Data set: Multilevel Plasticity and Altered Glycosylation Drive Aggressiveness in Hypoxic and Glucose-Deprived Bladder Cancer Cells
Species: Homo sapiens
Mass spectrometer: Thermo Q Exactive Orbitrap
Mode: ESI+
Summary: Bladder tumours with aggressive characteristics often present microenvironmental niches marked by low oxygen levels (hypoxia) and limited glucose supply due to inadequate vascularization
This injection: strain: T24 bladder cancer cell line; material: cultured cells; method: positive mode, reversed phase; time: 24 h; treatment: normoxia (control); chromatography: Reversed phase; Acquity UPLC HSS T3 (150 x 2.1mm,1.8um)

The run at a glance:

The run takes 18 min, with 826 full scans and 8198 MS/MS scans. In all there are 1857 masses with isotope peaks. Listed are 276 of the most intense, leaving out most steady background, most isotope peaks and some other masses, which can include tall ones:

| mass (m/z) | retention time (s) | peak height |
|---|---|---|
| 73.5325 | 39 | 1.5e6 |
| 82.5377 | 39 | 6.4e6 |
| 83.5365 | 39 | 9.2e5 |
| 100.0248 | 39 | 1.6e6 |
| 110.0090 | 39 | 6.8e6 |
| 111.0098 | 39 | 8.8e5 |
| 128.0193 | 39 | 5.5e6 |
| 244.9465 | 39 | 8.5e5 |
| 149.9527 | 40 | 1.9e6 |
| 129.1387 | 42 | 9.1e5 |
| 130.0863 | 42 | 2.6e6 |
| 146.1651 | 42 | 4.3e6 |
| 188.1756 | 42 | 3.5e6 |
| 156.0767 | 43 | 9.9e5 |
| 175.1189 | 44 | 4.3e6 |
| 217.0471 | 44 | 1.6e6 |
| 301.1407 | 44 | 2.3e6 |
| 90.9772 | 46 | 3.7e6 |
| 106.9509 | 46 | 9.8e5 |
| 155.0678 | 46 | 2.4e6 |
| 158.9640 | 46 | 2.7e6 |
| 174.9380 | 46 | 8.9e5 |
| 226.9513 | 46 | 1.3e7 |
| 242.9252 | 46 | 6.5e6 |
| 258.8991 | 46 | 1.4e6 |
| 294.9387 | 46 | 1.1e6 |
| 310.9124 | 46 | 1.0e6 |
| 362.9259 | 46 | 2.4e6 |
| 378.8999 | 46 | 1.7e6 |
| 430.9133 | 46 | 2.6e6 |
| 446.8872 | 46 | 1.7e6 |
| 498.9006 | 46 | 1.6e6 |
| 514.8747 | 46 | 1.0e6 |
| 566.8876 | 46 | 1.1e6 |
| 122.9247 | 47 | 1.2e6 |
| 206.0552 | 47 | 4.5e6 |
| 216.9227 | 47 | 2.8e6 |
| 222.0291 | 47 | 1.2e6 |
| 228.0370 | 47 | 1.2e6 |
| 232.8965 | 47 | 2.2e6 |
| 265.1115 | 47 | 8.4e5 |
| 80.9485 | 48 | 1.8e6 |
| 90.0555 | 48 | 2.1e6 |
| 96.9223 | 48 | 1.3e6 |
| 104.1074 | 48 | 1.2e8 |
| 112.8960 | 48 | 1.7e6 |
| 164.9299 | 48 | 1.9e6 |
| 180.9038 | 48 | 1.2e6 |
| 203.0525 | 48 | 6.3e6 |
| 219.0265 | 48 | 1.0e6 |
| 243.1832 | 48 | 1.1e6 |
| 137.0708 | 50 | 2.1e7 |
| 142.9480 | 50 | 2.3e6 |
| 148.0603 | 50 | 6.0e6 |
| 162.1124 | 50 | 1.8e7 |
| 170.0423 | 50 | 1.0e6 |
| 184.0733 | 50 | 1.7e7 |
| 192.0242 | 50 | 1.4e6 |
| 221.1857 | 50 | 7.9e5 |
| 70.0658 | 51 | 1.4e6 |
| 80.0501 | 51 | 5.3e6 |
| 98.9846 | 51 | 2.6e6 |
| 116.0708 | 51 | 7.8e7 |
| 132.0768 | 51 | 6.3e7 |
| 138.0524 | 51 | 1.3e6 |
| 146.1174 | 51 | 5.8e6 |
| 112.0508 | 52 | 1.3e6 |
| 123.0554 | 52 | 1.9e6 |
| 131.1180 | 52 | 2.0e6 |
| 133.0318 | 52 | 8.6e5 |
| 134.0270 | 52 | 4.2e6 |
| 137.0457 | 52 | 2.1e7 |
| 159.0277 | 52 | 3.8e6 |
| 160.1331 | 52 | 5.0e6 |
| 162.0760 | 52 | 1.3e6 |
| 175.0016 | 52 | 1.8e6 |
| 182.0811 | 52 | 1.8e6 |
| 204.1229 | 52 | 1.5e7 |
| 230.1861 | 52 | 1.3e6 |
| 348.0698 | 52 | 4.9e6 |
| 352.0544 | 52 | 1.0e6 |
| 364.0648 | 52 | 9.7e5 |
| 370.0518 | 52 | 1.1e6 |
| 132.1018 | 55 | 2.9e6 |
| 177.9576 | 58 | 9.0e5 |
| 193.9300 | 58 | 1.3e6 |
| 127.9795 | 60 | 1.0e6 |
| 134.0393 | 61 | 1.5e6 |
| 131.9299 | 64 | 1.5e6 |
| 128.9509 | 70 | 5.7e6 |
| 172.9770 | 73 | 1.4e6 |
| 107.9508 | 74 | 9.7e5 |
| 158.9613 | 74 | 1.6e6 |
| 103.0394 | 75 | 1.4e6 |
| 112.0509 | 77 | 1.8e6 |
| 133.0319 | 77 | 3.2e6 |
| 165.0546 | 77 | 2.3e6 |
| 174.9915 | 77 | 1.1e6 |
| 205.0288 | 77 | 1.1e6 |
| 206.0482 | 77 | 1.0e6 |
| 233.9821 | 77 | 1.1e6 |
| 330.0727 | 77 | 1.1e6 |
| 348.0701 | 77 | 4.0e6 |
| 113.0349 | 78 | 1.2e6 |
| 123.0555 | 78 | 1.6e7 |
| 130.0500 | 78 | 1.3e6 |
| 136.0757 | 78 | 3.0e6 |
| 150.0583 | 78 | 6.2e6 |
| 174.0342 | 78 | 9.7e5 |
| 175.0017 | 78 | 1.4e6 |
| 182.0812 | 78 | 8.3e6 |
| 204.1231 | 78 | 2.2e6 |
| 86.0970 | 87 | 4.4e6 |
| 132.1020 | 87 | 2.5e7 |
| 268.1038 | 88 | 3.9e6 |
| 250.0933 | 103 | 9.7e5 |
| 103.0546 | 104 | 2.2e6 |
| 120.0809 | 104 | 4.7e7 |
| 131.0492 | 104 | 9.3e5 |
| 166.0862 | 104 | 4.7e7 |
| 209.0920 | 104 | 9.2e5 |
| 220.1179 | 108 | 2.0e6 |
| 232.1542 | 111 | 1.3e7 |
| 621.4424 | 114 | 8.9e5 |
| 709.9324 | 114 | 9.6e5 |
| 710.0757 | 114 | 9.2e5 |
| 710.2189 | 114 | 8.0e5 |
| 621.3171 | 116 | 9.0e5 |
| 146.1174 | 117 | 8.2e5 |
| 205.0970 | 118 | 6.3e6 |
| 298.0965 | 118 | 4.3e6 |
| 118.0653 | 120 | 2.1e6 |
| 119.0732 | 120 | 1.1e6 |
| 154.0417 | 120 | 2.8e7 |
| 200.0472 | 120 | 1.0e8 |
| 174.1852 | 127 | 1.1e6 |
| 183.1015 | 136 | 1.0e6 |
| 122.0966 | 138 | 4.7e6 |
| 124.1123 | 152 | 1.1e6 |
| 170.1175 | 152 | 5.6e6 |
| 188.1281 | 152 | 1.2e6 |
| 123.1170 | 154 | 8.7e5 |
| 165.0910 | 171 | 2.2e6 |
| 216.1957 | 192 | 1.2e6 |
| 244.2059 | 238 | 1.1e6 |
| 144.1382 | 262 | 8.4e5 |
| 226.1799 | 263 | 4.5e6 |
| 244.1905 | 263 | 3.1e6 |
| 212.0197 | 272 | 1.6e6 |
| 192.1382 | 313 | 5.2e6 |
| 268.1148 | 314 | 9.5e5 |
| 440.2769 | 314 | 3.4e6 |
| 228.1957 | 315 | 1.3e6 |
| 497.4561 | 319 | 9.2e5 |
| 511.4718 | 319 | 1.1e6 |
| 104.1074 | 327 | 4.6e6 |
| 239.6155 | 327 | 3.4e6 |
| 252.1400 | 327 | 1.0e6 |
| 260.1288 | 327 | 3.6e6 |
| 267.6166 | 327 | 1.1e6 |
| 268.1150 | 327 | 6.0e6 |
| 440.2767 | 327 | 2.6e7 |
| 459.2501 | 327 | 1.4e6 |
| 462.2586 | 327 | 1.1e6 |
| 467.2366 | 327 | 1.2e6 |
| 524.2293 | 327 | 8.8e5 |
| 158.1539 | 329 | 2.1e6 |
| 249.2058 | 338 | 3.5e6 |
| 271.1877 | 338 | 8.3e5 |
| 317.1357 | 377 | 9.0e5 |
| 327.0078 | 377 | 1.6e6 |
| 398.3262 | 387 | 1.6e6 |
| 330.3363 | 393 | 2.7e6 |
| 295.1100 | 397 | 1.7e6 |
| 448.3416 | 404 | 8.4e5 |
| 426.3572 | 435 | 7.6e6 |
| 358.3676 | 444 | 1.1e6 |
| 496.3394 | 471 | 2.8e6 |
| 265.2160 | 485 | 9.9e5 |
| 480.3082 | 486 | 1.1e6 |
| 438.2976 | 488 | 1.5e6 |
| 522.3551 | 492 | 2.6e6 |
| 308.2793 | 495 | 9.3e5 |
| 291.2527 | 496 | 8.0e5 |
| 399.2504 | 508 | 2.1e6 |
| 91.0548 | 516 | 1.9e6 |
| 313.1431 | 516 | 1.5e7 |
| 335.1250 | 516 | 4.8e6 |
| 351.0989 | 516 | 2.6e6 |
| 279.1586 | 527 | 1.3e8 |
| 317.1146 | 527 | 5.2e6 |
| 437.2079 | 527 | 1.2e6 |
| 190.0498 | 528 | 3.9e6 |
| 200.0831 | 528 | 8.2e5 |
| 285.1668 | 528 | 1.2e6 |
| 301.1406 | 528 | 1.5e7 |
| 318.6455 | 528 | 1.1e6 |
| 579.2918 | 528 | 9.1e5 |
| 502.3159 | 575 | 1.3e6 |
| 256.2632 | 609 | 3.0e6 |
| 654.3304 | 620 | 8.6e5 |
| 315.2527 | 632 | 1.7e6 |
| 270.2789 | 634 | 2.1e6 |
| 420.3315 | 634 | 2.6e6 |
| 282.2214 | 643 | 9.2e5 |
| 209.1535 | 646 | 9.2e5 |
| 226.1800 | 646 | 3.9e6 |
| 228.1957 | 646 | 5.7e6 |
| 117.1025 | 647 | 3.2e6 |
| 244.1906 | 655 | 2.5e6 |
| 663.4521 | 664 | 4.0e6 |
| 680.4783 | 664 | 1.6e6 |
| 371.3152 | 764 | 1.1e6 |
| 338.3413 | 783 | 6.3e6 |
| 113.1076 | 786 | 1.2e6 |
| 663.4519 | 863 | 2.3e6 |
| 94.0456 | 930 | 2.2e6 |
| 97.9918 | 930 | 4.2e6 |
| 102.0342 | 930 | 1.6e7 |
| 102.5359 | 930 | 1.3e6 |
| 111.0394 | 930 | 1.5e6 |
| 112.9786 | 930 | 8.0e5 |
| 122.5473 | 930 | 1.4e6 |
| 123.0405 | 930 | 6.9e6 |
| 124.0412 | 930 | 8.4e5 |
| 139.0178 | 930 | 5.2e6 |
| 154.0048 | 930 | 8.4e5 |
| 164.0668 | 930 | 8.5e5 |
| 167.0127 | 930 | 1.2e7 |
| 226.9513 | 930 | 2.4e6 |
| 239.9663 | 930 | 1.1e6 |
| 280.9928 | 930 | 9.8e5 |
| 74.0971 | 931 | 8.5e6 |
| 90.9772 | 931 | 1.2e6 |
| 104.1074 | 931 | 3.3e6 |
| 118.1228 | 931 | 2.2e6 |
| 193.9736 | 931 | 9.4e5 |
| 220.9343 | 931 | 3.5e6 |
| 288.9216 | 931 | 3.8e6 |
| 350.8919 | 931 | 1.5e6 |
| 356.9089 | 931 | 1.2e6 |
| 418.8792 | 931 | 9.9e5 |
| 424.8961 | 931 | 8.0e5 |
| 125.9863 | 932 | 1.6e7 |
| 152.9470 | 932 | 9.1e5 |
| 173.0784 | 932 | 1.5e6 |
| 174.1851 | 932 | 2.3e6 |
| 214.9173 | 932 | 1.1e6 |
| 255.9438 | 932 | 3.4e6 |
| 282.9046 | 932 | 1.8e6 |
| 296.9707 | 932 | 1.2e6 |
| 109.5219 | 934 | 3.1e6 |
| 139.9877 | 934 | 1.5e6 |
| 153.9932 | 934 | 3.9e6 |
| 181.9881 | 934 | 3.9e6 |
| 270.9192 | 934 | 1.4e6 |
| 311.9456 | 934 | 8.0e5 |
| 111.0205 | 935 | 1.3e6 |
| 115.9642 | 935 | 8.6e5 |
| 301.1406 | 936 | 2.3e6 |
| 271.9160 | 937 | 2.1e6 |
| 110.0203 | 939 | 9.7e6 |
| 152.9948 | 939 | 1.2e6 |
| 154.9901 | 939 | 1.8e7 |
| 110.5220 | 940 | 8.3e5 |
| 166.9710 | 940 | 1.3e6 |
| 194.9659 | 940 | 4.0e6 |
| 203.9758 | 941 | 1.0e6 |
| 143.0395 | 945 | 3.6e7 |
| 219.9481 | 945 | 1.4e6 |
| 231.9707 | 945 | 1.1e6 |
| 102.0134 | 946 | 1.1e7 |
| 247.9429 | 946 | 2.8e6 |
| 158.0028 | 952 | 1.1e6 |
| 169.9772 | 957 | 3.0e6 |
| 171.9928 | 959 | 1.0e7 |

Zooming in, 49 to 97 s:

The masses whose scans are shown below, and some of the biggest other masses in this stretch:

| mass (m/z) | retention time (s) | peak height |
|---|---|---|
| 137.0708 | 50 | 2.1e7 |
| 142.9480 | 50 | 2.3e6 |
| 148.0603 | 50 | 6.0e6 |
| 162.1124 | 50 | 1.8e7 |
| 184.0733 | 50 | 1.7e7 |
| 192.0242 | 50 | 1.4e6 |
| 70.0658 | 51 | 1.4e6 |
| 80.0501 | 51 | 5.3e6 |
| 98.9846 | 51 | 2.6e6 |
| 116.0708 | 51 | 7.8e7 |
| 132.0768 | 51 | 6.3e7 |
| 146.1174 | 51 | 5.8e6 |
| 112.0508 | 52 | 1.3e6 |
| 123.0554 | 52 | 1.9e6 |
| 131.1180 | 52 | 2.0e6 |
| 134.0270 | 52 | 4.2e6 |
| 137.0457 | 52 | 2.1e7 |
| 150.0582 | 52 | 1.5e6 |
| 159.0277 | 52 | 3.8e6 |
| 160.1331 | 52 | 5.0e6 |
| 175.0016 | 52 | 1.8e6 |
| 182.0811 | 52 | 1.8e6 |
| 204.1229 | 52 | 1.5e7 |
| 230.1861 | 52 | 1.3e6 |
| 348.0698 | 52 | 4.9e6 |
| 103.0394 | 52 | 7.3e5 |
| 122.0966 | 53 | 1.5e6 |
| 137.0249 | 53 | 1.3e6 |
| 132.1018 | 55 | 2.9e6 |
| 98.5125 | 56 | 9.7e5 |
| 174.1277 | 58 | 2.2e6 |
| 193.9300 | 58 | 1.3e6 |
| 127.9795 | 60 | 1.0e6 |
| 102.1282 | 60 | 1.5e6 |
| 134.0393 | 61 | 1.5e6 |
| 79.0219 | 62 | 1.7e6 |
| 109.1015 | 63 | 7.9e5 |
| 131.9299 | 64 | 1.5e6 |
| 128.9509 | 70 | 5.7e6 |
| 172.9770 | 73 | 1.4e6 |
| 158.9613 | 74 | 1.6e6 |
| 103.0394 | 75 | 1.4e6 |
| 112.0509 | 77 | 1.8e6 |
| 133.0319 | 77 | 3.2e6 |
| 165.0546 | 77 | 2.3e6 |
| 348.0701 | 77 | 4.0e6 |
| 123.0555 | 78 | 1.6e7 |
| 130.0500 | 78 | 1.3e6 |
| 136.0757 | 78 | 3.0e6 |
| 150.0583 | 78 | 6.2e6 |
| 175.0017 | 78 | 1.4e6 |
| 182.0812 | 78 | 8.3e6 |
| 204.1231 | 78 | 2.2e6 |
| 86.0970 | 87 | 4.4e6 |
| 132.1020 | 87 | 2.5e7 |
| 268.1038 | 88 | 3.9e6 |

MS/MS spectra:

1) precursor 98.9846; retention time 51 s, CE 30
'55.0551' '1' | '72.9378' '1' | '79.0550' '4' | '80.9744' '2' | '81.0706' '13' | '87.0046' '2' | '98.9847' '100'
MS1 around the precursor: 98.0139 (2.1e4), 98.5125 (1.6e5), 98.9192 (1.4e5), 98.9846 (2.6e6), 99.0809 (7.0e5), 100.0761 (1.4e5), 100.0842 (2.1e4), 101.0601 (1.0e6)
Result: Losses from the precursor: H2O to 80.9744.

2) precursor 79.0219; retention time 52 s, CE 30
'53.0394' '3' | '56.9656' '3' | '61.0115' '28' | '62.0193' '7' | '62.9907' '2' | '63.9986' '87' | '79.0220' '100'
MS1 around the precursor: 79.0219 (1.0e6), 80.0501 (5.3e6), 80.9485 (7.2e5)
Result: Best ion formula, uncertain: C2H7OS+. Confidence 0.90.
Peaks: 79.0220 = C2H7OS+ (precursor); 61.0115 = C2H5S+ (H2O lost)
Ranked candidates for C2H6OS [M+H]+: Dimethyl sulfoxide, C[S+](C)[O-] 41%; 2-Mercaptoethanol, OCCS 4%; something else 55%

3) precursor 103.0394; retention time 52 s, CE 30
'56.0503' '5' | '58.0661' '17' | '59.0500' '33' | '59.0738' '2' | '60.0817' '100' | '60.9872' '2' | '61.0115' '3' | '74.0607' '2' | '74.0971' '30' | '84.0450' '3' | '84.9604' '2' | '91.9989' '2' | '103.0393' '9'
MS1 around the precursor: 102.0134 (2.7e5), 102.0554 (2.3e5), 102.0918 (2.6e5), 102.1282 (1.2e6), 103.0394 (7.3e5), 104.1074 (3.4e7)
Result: Best ion formula, uncertain: C4H7O3+. Possibly formed in the source.

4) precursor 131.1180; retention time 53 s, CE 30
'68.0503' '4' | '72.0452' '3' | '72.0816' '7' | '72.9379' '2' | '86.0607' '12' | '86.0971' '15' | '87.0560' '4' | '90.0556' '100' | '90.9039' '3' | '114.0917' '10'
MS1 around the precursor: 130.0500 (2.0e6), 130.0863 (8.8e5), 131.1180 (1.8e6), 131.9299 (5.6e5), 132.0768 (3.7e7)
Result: Likely formula C6H14N2O ([M+H]+, ion C6H15N2O+). Much of the strong signal is not assigned to this ion.

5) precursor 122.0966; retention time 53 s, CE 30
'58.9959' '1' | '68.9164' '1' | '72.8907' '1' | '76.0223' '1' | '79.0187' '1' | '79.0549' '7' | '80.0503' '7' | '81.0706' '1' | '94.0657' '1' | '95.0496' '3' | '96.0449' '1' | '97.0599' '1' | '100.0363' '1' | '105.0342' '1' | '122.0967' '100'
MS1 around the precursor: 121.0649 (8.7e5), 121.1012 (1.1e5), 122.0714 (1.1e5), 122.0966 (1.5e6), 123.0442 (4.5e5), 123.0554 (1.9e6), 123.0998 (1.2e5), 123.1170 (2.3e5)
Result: Likely formula C8H11N ([M+H]+, ion C8H12N+). Confidence 0.86.
Peaks: 122.0967 = C8H12N+ (precursor); 94.0657 = C6H8N+ (C2H4 lost); 81.0706 = C6H9+ (C2H3N lost); 80.0503 = C5H6N+ (C3H6 lost); 79.0549 = C6H7+ (C2H5N lost)

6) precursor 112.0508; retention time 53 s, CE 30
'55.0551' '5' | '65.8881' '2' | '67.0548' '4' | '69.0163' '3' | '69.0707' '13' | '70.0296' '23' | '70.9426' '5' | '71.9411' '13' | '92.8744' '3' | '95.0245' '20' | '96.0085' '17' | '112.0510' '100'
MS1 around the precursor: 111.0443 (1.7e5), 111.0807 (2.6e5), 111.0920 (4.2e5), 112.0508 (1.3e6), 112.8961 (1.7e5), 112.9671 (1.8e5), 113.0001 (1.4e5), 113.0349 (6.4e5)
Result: Likely formula C4H5N3O ([M+H]+, ion C4H6N3O+).

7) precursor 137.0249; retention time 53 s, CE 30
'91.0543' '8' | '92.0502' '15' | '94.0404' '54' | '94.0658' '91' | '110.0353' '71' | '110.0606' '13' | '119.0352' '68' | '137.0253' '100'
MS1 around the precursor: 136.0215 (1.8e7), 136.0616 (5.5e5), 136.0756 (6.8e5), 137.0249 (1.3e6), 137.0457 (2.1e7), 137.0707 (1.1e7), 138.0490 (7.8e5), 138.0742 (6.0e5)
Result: Best ion formula, uncertain: C7H6NS+. The selected precursor is its M+1 isotope peak. The spectrum may be mixed.

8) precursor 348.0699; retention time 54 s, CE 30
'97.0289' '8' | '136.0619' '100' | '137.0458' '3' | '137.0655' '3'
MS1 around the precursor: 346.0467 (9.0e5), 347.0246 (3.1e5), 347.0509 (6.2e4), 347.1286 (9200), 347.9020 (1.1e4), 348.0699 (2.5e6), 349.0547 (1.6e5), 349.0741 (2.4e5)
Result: [M+H]+ of C10H14N5O7P, probably adenosine 5'-monophosphate, Nc1ncnc2c1ncn2C1OC(COP(=O)(O)O)C(O)C1O. Confidence 0.79. Class: Purine nucleotides.
Peaks: 97.0289 = C5H5O2+
Ranked candidates for C10H14N5O7P [M+H]+: adenosine 5'-monophosphate, Nc1ncnc2c1ncn2C1OC(COP(=O)(O)O)C(O)C1O 79%; 2'-Adenylic acid, Nc1ncnc2c1ncn2C1OC(CO)C(O)C1OP(=O)(O)O 5%; 3'-AMP, Nc1ncnc2c1ncn2C1OC(CO)C(OP(=O)(O)O)C1O 4%; 7-(5-O-phosphono-ribofuranosyl)-7H-purin-2-amine, N=c1nc2ncn(C3OC(COP(=O)(O)O)C(O)C3O)c2c[nH]1 3%; something else 9%

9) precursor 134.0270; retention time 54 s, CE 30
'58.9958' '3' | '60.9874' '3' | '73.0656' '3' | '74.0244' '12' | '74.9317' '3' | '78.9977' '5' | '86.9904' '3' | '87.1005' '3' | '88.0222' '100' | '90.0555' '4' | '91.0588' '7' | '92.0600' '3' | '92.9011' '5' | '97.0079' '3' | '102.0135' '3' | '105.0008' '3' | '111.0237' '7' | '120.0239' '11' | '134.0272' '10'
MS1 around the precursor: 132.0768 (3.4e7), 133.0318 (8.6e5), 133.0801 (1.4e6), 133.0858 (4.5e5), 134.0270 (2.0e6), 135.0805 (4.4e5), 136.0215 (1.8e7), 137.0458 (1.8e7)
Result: Tentatively Thiazolidine-4-carboxylic acid, O=C(O)C1CSCN1 (C4H7NO2S, [M+H]+). Confidence 0.65.
Peaks: 134.0272 = C4H8NO2S+ (precursor); 90.0555 = C3H8NO2+ (CS lost); 88.0222 = C3H6NS+ (CH2O2 lost); 74.0244 = C2H4NO2+ (C2H4S lost)
Ranked candidates for C4H7NO2S [M+H]+: Thiazolidine-4-carboxylic acid, O=C(O)C1CSCN1 65%; 2-amino-4-sulfanylidenebutanoic acid, NC(CC=S)C(=O)O 6%; something else 29%

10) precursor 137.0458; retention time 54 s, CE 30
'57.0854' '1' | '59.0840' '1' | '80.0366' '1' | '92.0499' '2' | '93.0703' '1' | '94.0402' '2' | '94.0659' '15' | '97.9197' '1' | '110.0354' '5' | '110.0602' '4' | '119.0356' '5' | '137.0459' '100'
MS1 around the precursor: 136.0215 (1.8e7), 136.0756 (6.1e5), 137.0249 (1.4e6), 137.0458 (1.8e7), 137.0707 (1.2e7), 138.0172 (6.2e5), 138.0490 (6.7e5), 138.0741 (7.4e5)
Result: Likely formula C5H4N4O ([M+H]+, ion C5H5N4O+).

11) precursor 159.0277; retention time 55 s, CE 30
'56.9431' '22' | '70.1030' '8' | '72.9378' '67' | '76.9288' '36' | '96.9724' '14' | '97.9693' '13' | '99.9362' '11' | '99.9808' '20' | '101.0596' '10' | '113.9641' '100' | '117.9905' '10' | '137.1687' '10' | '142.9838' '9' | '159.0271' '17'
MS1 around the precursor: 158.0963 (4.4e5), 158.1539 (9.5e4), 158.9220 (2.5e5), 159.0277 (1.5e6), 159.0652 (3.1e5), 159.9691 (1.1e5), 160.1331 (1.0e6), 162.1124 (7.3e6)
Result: Comes out with scan 10, and the two masses fit one molecule, C5H4N4O, as [M+H]+ there and [M+Na]+ here. That would make the ion C5H4N4NaO+.

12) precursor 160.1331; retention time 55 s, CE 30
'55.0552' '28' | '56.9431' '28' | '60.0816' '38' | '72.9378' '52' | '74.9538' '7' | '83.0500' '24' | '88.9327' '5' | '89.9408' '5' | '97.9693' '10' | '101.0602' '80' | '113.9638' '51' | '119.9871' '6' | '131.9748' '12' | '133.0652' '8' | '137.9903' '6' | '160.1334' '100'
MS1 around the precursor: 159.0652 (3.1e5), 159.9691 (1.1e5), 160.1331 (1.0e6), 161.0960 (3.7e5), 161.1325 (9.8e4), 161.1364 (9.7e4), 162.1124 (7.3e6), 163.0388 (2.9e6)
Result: Composition C8H18NO2+; not identified further. Confidence 1.00.
Peaks: 160.1334 = C8H18NO2+ (precursor); 101.0602 = C5H9O2+ (C3H9N lost); 83.0500 = C5H7O+; 60.0816 = C3H10N+; 55.0552 = C4H7+

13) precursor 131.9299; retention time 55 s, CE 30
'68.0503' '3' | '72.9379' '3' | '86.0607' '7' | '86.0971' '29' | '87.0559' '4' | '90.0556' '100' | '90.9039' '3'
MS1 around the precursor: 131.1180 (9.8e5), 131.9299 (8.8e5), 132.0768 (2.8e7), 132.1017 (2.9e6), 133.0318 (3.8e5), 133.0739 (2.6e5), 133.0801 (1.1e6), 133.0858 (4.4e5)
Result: No confident match or formula. The spectrum may be mixed.

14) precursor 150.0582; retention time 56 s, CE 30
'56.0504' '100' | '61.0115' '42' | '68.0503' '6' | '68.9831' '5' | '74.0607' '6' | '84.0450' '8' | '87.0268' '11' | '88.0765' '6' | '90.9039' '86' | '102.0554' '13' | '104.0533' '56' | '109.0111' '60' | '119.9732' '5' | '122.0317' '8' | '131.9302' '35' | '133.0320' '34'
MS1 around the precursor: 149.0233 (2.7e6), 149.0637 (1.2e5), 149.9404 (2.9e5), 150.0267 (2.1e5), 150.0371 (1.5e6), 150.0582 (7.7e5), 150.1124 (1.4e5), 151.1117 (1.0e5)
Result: [M+H]+ of C5H11NO2S, probably Methionine, CSCCC(N)C(=O)O. Confidence 0.81. The spectrum may be mixed.
Peaks: 133.0320 = C5H9O2S+ (NH3 lost); 104.0533 = C4H10NS+ (CH2O2 lost); 102.0554 = C4H8NO2+ (CH4S lost); 88.0765 = C4H10NO+ (CH2OS lost); 87.0268 = C4H7S+ (CH5NO2 lost); 84.0450 = C4H6NO+; 74.0607 = C3H8NO+ (C2H4OS lost); 68.0503 = C4H6N+; 61.0115 = C2H5S+ (C3H7NO2 lost); 56.0504 = C3H6N+ (C2H6O2S lost)
Ranked candidates for C5H11NO2S [M+H]+: Methionine, CSCCC(N)C(=O)O 81%; something else 19%

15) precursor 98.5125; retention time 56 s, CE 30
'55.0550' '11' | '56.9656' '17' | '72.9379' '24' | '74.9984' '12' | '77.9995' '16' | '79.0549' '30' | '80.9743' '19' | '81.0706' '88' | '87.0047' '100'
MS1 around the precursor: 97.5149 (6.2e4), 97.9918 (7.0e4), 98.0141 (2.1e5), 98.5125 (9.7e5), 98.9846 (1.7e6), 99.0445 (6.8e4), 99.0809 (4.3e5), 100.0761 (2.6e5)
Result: Unassigned. The spectrum may be mixed.

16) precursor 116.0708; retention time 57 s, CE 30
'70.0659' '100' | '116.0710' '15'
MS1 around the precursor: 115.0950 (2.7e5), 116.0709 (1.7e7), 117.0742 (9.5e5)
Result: [M+H]+ of C5H9NO2, probably Proline, O=C(O)C1CCCN1. Confidence 0.86. Class: Carboxylic acids and derivatives. This scan alone may not settle the call.
Peaks: 116.0710 = C5H10NO2+ (precursor); 70.0659 = C4H8N+ pyrrolinium (proline/pyrrolidine immonium)
Ranked candidates for C5H9NO2 [M+H]+: Proline, O=C(O)C1CCCN1 86%; something else 14%

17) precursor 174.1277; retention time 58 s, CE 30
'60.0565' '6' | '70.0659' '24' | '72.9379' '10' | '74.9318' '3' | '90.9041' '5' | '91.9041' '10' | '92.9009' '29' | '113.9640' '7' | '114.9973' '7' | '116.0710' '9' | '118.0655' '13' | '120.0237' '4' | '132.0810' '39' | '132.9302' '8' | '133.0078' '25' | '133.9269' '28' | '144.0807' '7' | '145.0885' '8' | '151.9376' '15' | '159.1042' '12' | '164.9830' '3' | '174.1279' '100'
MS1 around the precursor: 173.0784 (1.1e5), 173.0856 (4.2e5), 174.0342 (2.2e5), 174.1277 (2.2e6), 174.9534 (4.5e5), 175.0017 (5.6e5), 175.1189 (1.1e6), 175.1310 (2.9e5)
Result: Composition C12H16N+; not identified further.

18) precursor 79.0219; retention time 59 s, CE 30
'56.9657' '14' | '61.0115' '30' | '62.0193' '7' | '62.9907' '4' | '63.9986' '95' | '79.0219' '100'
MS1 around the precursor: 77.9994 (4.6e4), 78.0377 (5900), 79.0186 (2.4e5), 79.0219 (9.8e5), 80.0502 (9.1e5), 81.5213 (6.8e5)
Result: Best ion formula, uncertain: C2H7OS+. Confidence 0.90.
Peaks: 79.0219 = C2H7OS+ (precursor); 61.0115 = C2H5S+ (H2O lost)
Ranked candidates for C2H6OS [M+H]+: Dimethyl sulfoxide, C[S+](C)[O-] 41%; 2-Mercaptoethanol, OCCS 4%; something else 55%

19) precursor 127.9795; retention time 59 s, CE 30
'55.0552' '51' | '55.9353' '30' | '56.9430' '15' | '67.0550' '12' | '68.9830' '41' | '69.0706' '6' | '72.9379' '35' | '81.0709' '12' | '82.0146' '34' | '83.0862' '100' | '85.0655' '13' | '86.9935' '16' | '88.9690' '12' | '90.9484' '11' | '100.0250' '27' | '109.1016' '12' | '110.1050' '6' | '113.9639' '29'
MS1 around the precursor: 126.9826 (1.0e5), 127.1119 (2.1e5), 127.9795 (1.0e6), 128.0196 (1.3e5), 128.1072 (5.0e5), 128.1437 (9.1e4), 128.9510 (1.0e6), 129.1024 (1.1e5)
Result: No confident match or formula.

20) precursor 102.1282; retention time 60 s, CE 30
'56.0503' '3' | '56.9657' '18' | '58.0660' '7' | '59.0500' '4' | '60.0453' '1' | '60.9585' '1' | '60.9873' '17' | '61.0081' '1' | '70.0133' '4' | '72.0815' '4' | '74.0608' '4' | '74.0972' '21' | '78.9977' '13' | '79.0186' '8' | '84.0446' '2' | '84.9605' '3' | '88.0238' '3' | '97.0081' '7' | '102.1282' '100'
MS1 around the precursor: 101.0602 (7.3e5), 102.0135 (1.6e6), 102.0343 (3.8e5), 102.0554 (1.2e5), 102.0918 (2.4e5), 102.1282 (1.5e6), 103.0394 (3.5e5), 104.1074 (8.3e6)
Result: Losses from the precursor: C2H4 to 74.0972. Low-mass fragments fit 74.0972 C4H12N+, 72.0815 C4H10N+, 58.0660 C3H8N+. The spectrum may be mixed.

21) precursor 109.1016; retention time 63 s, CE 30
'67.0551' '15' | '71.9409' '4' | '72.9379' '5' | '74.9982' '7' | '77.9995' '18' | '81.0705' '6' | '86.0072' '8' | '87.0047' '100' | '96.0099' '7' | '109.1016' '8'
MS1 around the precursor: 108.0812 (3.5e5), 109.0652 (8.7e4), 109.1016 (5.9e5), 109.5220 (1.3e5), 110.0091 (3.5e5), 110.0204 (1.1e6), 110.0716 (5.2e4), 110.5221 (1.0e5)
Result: Composition C8H13+; not identified further. This scan alone may not settle the call. Much of the strong signal is not assigned to this ion.

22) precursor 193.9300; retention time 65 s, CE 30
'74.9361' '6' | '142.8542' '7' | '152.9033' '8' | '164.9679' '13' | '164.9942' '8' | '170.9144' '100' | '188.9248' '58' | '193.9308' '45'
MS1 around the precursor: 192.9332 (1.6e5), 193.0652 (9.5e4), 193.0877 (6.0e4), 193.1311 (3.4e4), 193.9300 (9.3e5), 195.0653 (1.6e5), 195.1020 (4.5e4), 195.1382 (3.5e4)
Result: Likely inorganic or metal-containing ion. This scan alone may not settle the call. Confidence 0.78.

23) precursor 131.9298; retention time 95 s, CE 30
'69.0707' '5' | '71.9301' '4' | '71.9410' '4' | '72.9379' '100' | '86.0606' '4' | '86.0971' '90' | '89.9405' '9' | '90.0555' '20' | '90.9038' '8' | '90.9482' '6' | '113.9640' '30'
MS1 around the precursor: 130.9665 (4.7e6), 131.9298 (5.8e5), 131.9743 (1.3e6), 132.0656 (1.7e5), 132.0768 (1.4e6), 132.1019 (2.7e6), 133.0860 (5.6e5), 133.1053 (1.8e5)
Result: Unassigned. The spectrum may be mixed.

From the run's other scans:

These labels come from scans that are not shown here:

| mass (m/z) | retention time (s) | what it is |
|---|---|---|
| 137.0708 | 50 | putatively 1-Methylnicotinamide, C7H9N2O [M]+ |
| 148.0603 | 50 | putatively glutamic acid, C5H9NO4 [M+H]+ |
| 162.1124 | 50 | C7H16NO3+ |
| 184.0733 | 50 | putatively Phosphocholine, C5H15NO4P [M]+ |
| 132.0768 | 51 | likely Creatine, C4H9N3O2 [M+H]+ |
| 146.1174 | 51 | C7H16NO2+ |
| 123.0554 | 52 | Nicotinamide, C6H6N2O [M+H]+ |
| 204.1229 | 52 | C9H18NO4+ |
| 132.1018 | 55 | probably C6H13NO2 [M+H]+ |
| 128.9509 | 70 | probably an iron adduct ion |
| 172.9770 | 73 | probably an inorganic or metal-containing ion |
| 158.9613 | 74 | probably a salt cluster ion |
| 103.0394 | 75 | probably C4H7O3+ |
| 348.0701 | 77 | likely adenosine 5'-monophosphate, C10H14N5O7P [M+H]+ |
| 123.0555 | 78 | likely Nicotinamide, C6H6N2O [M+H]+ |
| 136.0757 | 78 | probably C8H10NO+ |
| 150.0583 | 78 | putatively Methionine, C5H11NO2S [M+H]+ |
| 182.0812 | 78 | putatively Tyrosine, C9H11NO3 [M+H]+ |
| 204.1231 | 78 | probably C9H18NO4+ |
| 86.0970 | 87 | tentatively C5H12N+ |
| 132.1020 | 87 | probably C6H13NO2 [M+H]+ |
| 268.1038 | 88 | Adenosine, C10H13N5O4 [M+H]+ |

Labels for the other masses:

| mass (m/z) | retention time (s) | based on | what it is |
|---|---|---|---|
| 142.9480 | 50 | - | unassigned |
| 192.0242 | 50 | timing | probably [M+2Na-H]+ of the molecule that gives 148.0603 (putatively glutamic acid) |
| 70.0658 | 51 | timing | probably an in-source fragment of the molecule that gives 116.0708 (likely Proline) |
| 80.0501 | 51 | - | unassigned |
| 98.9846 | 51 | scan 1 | unassigned |
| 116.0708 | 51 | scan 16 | likely Proline, C5H9NO2 [M+H]+ |
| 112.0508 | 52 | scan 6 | probably C4H5N3O [M+H]+ |
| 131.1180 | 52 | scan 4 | probably C6H14N2O [M+H]+ (the spectrum may be mixed) |
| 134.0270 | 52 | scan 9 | tentatively Thiazolidine-4-carboxylic acid, C4H7NO2S [M+H]+ |
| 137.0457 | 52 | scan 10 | probably C5H4N4O [M+H]+ |
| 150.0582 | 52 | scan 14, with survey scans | probably an isotope peak of 148.0603, and not the ion that its scan alone suggests |
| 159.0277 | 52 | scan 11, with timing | probably [M+Na]+ of the molecule that gives 137.0457 (C5H4N4O) |
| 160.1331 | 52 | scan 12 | C8H18NO2+ |
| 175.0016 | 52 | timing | probably [M+K]+ of the molecule that gives 137.0457 (C5H4N4O) |
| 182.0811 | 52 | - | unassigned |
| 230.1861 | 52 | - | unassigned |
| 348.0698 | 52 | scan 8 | likely adenosine 5'-monophosphate, C10H14N5O7P [M+H]+ |
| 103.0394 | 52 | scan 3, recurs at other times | tentatively C4H7O3+ (perhaps background, or a peak's tail) |
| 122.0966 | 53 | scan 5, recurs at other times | probably C8H11N [M+H]+ (perhaps background, or a peak's tail) |
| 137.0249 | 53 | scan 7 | perhaps an isotope peak of C7H6NS+ |
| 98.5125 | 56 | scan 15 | unassigned |
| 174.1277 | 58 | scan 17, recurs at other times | probably C12H16N+ (perhaps background, or a peak's tail) |
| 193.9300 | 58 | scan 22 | probably an inorganic or metal-containing ion |
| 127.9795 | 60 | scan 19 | unassigned |
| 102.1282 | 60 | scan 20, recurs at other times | unassigned (perhaps background, or a peak's tail) |
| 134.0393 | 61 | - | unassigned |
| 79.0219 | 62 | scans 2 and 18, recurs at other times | tentatively C2H7OS+ (perhaps background, or a peak's tail) |
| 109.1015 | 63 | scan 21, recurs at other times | probably C8H13+ (the spectrum may be mixed) (perhaps background, or a peak's tail) |
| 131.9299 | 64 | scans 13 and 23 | unassigned |
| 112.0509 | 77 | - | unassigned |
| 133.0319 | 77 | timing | probably [M+H-NH3]+ of the molecule that gives 150.0583 (putatively Methionine) |
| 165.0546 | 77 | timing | probably [M+H-NH3]+ of the molecule that gives 182.0812 (putatively Tyrosine) |
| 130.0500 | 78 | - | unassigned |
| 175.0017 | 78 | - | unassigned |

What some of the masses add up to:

- At 50 s, 2 masses probably come from one molecule, putatively glutamic acid (C5H9NO4): 148.0603 [M+H]+ and 192.0242 [M+2Na-H]+.
- At 51 s, 2 masses probably come from one molecule, likely Proline (C5H9NO2): 116.0708 [M+H]+ and 70.0658 fragment.
- At 52 s, 3 masses probably come from one molecule, C5H4N4O: 137.0457 [M+H]+, 159.0277 [M+Na]+ and 175.0016 [M+K]+.
- At 78 s, 2 masses probably come from one molecule, putatively Tyrosine (C9H11NO3): 182.0812 [M+H]+ and 165.0546 [M+H-NH3]+.
- At 78 s, 2 masses probably come from one molecule, putatively Methionine (C5H11NO2S): 150.0583 [M+H]+ and 133.0319 [M+H-NH3]+.